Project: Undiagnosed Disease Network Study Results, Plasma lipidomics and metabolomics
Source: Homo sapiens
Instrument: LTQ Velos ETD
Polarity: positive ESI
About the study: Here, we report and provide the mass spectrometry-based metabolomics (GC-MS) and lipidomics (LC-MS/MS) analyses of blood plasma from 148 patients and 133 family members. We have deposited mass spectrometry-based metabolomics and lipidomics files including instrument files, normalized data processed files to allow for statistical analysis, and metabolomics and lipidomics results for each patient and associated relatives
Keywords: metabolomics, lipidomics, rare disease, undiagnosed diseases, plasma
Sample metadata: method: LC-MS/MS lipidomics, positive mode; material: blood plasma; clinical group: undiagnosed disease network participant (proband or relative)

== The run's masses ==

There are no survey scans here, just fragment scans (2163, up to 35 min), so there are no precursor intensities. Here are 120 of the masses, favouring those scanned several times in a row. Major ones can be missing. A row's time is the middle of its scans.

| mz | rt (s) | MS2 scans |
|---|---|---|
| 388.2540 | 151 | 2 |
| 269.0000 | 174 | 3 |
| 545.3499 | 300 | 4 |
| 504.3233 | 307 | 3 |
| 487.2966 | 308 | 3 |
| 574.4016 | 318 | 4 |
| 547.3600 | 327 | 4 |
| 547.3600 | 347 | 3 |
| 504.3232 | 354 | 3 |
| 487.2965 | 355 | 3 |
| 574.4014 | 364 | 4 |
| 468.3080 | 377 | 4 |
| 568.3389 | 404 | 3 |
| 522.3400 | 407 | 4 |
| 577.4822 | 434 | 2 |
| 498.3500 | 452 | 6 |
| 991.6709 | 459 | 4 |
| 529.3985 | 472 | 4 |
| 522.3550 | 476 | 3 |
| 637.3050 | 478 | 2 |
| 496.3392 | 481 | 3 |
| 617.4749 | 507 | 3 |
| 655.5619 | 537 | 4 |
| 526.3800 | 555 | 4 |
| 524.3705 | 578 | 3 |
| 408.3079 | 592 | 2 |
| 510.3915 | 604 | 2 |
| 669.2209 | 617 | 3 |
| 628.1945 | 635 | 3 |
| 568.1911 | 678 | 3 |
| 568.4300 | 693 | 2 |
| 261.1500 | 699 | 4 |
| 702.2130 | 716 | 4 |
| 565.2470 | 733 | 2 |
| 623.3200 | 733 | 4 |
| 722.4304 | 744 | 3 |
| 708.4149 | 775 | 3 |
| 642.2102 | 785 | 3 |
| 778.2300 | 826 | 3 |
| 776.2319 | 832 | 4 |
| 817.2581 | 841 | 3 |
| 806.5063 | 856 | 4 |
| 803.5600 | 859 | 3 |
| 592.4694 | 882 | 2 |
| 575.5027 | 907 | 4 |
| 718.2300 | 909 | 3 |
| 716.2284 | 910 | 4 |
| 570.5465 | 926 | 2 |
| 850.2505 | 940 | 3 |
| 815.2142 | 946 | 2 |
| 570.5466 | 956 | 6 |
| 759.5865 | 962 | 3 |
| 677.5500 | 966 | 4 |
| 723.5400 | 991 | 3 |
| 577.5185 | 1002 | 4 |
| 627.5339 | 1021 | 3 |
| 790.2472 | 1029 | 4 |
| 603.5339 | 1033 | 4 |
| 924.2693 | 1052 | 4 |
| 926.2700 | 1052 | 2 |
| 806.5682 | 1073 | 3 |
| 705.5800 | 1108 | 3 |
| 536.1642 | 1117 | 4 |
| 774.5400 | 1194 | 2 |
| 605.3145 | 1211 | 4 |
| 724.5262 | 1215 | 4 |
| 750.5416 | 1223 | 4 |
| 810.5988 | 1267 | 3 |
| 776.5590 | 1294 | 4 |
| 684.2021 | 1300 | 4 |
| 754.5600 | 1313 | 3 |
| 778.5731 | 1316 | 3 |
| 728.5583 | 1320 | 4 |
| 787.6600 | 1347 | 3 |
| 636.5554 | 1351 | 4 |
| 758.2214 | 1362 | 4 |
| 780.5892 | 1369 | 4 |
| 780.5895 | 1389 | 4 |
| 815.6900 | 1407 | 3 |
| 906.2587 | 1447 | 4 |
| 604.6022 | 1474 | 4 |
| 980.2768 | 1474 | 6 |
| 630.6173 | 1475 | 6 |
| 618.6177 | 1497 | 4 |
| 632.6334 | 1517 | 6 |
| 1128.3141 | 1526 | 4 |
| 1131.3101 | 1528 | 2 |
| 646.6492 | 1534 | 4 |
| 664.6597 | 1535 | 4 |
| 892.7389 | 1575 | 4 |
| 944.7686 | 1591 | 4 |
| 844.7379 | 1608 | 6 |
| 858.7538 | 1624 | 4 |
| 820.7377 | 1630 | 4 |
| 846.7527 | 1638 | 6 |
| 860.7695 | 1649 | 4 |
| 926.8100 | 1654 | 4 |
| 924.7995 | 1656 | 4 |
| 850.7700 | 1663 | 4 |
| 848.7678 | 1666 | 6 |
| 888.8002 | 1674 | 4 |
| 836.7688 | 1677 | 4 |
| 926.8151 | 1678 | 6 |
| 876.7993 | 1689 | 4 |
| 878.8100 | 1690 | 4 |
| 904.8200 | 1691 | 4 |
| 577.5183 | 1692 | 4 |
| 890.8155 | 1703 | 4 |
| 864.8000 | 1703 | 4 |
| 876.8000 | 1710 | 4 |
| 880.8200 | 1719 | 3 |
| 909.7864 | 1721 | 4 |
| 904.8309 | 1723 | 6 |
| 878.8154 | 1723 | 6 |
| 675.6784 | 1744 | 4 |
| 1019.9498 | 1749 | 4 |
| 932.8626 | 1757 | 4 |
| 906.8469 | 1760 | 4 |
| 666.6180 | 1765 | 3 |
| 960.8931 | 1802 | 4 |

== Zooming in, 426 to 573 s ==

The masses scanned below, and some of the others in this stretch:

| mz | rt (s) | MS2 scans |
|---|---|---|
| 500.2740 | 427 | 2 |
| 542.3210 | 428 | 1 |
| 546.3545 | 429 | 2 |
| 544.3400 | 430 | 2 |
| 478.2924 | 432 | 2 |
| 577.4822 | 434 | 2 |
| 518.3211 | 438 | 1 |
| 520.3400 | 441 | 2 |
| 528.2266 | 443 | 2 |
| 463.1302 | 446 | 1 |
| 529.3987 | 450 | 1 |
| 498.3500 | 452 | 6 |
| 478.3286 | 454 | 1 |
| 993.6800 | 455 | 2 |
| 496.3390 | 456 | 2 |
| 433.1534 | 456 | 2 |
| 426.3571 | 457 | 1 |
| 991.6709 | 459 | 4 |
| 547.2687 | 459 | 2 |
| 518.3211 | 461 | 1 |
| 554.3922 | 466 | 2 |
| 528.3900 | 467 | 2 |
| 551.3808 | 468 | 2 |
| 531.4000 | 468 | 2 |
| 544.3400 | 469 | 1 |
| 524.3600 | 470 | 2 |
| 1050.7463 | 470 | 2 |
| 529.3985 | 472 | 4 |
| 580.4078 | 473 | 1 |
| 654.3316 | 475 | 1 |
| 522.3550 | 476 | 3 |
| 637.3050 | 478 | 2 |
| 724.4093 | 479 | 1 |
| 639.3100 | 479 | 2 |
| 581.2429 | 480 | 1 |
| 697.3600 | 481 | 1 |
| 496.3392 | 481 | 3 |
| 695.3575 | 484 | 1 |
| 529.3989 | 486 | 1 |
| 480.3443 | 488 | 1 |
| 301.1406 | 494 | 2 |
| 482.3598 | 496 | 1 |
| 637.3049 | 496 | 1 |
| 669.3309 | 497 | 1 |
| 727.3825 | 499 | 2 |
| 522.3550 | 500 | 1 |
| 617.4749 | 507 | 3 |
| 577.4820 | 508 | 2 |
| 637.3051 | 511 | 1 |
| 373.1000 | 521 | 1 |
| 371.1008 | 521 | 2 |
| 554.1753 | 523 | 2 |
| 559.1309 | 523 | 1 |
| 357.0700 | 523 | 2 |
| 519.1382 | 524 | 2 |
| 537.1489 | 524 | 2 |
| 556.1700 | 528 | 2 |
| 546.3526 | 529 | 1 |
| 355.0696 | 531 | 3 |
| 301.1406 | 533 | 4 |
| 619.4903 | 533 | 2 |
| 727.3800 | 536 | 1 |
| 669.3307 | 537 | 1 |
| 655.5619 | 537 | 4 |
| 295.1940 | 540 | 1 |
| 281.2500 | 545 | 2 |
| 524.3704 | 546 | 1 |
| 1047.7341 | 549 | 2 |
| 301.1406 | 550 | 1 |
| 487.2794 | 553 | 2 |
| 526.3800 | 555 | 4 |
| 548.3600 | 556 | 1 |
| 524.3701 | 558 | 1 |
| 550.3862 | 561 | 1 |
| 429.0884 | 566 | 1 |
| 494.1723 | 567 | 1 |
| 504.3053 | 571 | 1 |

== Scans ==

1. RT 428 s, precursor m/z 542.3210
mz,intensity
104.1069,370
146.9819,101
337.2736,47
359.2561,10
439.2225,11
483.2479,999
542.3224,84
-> Likely formula C26H50NO7P ([M+Na]+, ion C26H50NNaO7P+). (p = 0.97). Likely class: Glycerophospholipids.
Fragment ions: m/z 542.3224 precursor; m/z 483.2479 C23H41NaO7P+ (loss of C3H9N); m/z 337.2736 C21H37O3+; m/z 146.9819 C2H5NaO4P+; m/z 104.1069 C5H14NO+

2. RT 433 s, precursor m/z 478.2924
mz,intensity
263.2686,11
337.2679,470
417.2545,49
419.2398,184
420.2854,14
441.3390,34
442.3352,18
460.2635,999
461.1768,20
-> The ion is C23H45NO7P+. This scan alone may not settle the call. Some main peaks are unassigned, so the spectrum may be mixed.

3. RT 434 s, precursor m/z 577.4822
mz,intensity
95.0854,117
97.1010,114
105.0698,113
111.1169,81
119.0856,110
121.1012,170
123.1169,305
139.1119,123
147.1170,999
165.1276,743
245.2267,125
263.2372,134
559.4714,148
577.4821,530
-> Tentative composition C36H65O5+. This scan alone may not settle the call. (p = 0.88).
Fragment ions: m/z 577.4821 precursor; m/z 559.4714 C36H63O4+ (loss of H2O); m/z 263.2372 C18H31O+; m/z 245.2267 C18H29+; m/z 165.1276 C11H17O+; m/z 147.1170 C11H15+; m/z 139.1119 C9H15O+; m/z 123.1169 C9H15+; m/z 121.1012 C9H13+; m/z 119.0856 C9H11+; m/z 111.1169 C8H15+; m/z 105.0698 C8H9+; m/z 97.1010 C7H13+; m/z 95.0854 C7H11+

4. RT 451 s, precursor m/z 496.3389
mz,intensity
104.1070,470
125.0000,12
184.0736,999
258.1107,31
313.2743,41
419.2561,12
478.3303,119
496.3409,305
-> LPC 16:0, C24H50NO7P, [M+H]+; lysophosphatidylcholine by its class-specific fragments.
Fragment ions: m/z 496.3409 precursor; m/z 478.3303 C24H49NO6P+ (loss of H2O); m/z 313.2743 C19H37O3+; m/z 184.0736 C5H15NO4P+; m/z 104.1070 C5H14NO+

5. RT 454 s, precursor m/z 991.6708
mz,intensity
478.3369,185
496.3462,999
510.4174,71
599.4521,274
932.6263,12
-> Appears at about the same time as scan 4, and together they fit one molecule, C24H50NO7P, as [M+H]+ there and [2M+H]+ here. So this ion is probably C48H101N2O14P2+.
Fragment ions: m/z 599.4521 C34H63O8+; m/z 510.4174 C30H56NO5+

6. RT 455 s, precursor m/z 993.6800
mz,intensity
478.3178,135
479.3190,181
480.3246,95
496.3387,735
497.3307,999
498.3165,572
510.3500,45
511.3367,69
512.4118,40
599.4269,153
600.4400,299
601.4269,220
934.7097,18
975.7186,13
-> Tentative composition C48H101N2O14P2+. What was isolated is the M+2 isotope of that ion. (p = 0.80)

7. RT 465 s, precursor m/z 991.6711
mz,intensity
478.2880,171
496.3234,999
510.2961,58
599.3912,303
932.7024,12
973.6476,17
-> This mass peaks at the same time as that of scan 4, and together they fit one molecule, C24H50NO7P, as [M+H]+ there and [2M+H]+ here. The ion is then C48H101N2O14P2+.
Fragment ions: m/z 599.3912 C29H60O10P+; m/z 510.2961 C20H50NO9P2+

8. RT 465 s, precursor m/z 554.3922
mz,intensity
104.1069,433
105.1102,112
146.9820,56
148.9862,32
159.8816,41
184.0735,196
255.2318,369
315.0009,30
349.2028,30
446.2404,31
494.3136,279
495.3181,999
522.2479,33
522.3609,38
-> Tentative composition C26H57N3O7P+. This scan alone may not settle the call. (p = 0.68).
Fragment ions: m/z 495.3181 C23H48N2O7P+ (loss of C3H9N); m/z 255.2318 C16H31O2+; m/z 184.0735 C5H15NO4P+; m/z 104.1069 C5H14NO+

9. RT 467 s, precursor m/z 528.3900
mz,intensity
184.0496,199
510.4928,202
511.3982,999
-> Tentative composition C29H54NO7+. This scan alone may not settle the call. Some main peaks are unassigned, so the spectrum may be mixed.

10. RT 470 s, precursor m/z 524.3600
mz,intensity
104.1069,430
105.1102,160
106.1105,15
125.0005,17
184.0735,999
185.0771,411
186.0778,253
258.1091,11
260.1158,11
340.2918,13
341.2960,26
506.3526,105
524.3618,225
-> Tentative composition C26H53NO7P+. What was isolated is the M+2 isotope of that ion. (p = 0.75)

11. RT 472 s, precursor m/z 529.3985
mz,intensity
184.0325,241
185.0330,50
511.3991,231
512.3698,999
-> Tentative composition C32H53N2O4+. This scan alone may not settle the call.

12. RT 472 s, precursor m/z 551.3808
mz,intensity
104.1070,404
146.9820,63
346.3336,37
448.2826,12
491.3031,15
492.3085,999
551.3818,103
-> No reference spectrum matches. No formula scored well. Neutral losses: C3H9N to 492.3085. By mass alone: 104.1070 C5H14NO+. Possible markers: 104.1070 (choline).

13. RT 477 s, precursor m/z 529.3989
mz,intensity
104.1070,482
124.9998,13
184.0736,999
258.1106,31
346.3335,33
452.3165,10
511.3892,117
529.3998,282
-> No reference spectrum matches. No formula scored well. Neutral losses: H2O to 511.3892. By mass alone: 104.1070 C5H14NO+. Possible markers: 104.1070 (choline).

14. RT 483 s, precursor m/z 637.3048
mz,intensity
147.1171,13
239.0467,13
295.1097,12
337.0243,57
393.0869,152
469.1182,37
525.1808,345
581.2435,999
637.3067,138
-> Tentative composition C33H51O8P2+. This ion alone may not settle the call. (p = 0.72).
Fragment ions: m/z 637.3067 precursor; m/z 581.2435 C29H43O8P2+ (loss of C4H8); m/z 525.1808 C25H35O8P2+; m/z 393.0869 C15H23O8P2+; m/z 337.0243 C11H15O8P2+

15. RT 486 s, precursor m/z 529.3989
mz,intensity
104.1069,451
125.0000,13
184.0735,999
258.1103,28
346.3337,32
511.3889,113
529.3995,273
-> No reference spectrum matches. Candidate ion formulas, none certain: C32H53N2O4+ 0.83; C25H58N2O7P+ 0.15. The first would be C32H52N2O4 as [M+H]+. Under C32H53N2O4+: fragment formulas: 511.3889 C32H51N2O3+, 104.1069 C5H14NO+. Neutral losses: H2O to 511.3889.

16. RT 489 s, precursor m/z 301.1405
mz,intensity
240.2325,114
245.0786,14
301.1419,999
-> The ion is C16H22NaO4+. This ion alone may not settle the call.

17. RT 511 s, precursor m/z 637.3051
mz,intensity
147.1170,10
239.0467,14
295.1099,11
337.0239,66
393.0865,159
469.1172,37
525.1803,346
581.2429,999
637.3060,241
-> [M+H]+ of C33H50O8P2; best candidate, uncertain: CC(C)(C)c1ccc(OP2(=O)OCC3(CO2)COP(=O)(Oc2ccc(C(C)(C)C)cc2C(C)(C)C)OC3)c(C(C)(C)C)c1. This scan alone may not settle the call. (p = 0.60).
Fragment ions: m/z 637.3060 precursor; m/z 581.2429 C29H43O8P2+ (loss of C4H8); m/z 525.1803 C25H35O8P2+; m/z 393.0865 C15H23O8P2+; m/z 337.0239 C11H15O8P2+
Possible structures for C33H50O8P2 [M+H]+ (probability): CC(C)(C)c1ccc(OP2(=O)OCC3(CO2)COP(=O)(Oc2ccc(C(C)(C)C)cc2C(C)(C)C)OC3)c(C(C)(C)C)c1: 0.60; not listed: 0.40

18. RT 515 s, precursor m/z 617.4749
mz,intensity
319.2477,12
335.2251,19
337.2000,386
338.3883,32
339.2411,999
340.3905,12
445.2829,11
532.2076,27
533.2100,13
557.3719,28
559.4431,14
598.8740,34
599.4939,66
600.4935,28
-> Tentative composition C36H66NaO6+. This scan alone may not settle the call.

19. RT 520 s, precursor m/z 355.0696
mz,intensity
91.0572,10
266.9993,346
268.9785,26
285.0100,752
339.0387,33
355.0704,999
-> Likely siloxane background ion. (p = 0.95)

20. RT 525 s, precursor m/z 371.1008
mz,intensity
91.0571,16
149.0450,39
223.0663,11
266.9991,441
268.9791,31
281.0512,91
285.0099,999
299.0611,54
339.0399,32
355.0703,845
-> Likely siloxane background ion. This scan alone may not settle the call. (p = 0.93)

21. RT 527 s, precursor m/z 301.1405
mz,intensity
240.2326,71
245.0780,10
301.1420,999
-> The ion is C16H22NaO4+. This ion alone may not settle the call.

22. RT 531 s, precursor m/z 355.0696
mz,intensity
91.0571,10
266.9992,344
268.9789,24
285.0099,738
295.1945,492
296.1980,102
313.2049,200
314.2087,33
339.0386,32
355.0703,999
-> Likely siloxane background ion. (p = 0.95)

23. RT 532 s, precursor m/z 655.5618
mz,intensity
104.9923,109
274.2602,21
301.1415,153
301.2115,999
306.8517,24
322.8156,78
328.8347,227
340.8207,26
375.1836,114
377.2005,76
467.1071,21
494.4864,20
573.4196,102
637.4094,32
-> Tentative composition C38H75N2O6+. This scan alone may not settle the call. (p = 0.74).
Fragment ions: m/z 301.2115 C15H29N2O4+

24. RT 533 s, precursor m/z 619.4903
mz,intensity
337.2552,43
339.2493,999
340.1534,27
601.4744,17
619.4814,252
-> Tentative composition C36H68NaO6+. This scan alone may not settle the call.

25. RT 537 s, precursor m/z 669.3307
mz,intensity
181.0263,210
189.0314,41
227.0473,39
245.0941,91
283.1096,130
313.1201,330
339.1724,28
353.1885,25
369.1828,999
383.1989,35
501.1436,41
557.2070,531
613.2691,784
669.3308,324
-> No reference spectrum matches. Candidate ion formulas, none certain: C34H55O9P2+ 0.18; C41H46N2NaO5+ 0.13. Neutral losses: C4H8 to 613.2691.

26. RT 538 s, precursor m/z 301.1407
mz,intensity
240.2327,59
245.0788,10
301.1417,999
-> Tentative composition C16H22NaO4+. This scan alone may not settle the call.

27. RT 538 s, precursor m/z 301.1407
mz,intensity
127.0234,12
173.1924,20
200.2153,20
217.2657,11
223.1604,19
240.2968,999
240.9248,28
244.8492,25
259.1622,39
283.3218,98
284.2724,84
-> Tentative composition C16H22NaO4+. This scan alone may not settle the call. Some main peaks are unassigned, so the spectrum may be mixed.

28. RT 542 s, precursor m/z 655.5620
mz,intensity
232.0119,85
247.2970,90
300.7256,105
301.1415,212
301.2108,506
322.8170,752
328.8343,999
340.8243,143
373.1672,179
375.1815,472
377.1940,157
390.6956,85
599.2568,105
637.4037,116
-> Tentative composition C38H75N2O6+. This scan alone may not settle the call.

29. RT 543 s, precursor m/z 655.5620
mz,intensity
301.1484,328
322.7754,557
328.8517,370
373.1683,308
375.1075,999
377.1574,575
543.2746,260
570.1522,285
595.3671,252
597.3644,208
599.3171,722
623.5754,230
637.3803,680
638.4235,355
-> Tentative composition C38H75N2O6+. This scan alone may not settle the call.

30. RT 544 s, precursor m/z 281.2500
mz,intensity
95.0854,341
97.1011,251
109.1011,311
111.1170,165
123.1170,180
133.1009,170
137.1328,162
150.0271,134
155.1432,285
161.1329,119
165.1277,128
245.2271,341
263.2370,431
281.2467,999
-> Tentative composition C18H33O2+. (p = 0.80).
Fragment ions: m/z 281.2467 precursor; m/z 263.2370 C18H31O+ (loss of H2O); m/z 245.2271 C18H29+ (loss of 2 H2O); m/z 165.1277 C11H17O+; m/z 155.1432 C10H19O+; m/z 137.1328 C10H17+; m/z 133.1009 C10H13+; m/z 123.1170 C9H15+; m/z 111.1170 C8H15+; m/z 109.1011 C8H13+; m/z 97.1011 C7H13+; m/z 95.0854 C7H11+

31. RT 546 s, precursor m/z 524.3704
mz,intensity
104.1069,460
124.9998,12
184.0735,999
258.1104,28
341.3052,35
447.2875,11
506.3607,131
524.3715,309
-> lysophosphatidylcholine; LPC 18:0; C26H54NO7P; [M+H]+.
Fragment ions: m/z 524.3715 precursor; m/z 506.3607 C26H53NO6P+ (loss of H2O); m/z 184.0735 C5H15NO4P+; m/z 104.1069 C5H14NO+

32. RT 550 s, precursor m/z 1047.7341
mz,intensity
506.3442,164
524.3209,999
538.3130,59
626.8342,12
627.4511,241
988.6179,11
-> Elutes with scan 31, and the two masses fit one molecule, C26H54NO7P, as [M+H]+ there and [2M+H]+ here. The ion is then C52H109N2O14P2+.

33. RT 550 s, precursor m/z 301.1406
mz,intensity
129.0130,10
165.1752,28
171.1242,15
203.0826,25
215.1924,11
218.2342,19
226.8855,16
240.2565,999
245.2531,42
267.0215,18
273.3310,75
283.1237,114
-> Tentative composition C16H22NaO4+. This scan alone may not settle the call. Some main peaks are unassigned, so the spectrum may be mixed.

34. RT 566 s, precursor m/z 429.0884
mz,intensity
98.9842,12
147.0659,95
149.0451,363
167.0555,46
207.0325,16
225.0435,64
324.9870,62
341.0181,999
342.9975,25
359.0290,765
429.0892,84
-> Likely siloxane background ion. (p = 0.95)

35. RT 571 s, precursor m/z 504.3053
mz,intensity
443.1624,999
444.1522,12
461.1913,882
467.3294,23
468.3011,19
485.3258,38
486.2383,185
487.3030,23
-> The ion is C23H48NNaO7P+. This scan alone may not settle the call. Some main peaks are unassigned, so the spectrum may be mixed.

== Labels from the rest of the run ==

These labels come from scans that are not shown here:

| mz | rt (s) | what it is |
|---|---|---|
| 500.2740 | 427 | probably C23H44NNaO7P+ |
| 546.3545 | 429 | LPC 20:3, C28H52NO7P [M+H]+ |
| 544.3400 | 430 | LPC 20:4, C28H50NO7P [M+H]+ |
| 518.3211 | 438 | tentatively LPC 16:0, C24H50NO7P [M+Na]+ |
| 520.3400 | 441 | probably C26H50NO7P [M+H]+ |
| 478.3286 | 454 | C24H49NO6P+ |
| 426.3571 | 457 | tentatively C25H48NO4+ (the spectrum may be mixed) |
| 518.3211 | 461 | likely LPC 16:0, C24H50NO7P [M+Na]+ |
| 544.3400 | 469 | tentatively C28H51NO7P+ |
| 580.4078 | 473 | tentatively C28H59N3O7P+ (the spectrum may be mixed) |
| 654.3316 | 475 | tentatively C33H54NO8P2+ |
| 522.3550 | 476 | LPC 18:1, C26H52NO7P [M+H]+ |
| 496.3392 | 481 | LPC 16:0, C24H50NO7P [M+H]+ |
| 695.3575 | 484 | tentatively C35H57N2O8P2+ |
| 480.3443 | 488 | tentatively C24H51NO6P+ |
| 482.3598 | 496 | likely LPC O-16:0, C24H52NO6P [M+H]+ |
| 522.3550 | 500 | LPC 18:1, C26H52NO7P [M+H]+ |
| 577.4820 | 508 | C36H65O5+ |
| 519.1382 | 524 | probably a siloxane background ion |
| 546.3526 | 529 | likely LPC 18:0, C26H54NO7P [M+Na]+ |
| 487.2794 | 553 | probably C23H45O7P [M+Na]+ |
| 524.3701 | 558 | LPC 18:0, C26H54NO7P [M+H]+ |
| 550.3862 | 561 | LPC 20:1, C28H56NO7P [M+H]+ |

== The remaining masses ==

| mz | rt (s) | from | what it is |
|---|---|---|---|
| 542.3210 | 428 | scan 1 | probably C26H50NO7P [M+Na]+ |
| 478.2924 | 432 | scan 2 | probably C23H45NO7P+ (the spectrum may be mixed) |
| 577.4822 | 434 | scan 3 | tentatively C36H65O5+ |
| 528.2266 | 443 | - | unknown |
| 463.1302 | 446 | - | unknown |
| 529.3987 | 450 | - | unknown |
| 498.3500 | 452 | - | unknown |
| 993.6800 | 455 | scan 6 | perhaps an isotope peak of C48H101N2O14P2+ |
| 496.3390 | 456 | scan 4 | LPC 16:0, C24H50NO7P [M+H]+ |
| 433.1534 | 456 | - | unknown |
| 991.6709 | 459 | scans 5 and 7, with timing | probably [2M+H]+ of the molecule that gives 496.3390 (LPC 16:0) |
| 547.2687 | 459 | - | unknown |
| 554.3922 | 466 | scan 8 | tentatively C26H57N3O7P+ |
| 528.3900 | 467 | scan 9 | tentatively C29H54NO7+ (the spectrum may be mixed) |
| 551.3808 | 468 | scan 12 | unknown |
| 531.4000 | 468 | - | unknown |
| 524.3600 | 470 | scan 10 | perhaps an isotope peak of C26H53NO7P+ |
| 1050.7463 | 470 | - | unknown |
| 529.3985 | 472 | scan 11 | tentatively C32H53N2O4+ |
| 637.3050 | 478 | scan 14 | tentatively C33H51O8P2+ |
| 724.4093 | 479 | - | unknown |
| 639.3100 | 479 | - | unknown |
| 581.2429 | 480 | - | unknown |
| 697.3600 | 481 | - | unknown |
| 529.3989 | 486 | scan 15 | unknown |
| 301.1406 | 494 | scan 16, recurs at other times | probably C16H22NaO4+ (perhaps background, or a peak's tail) |
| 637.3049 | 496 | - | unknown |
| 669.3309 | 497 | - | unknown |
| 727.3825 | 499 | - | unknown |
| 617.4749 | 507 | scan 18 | tentatively C36H66NaO6+ |
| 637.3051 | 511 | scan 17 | tentatively CC(C)(C)c1ccc(OP2(=O)OCC3(CO2)COP(=O)(Oc2ccc(C(C)(C)C)cc2C(C)(C)C)OC3)c(C(C)(C)C)c1, C33H50O8P2 [M+H]+, usually a lab contaminant |
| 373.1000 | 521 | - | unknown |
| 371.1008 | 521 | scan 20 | probably a siloxane background ion |
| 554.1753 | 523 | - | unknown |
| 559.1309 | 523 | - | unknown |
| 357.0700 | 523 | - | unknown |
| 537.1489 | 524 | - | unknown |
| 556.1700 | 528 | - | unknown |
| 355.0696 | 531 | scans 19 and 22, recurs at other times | probably a siloxane background ion (perhaps background, or a peak's tail) |
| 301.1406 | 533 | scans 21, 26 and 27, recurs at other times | probably C16H22NaO4+ (perhaps background, or a peak's tail) |
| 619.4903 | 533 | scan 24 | tentatively C36H68NaO6+ |
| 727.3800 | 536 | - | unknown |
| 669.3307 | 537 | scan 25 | unknown |
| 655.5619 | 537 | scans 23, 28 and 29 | tentatively C38H75N2O6+ |
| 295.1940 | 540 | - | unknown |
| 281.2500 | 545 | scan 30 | tentatively C18H33O2+ |
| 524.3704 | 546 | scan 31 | LPC 18:0, C26H54NO7P [M+H]+ |
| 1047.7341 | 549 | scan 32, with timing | probably [2M+H]+ of the molecule that gives 524.3704 (LPC 18:0) |
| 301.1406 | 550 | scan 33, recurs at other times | tentatively C16H22NaO4+ (the spectrum may be mixed) (perhaps background, or a peak's tail) |
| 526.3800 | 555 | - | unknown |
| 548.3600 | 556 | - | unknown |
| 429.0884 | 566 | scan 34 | probably a siloxane background ion |
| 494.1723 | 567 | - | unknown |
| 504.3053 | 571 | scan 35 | probably C23H48NNaO7P+ (the spectrum may be mixed) |

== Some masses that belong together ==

- At 456 s, 2 masses probably come from one molecule, LPC 16:0 (C24H50NO7P): 496.3390 [M+H]+ and 991.6709 [2M+H]+.
- At 546 s, 2 masses probably come from one molecule, LPC 18:0 (C26H54NO7P): 524.3704 [M+H]+ and 1047.7341 [2M+H]+.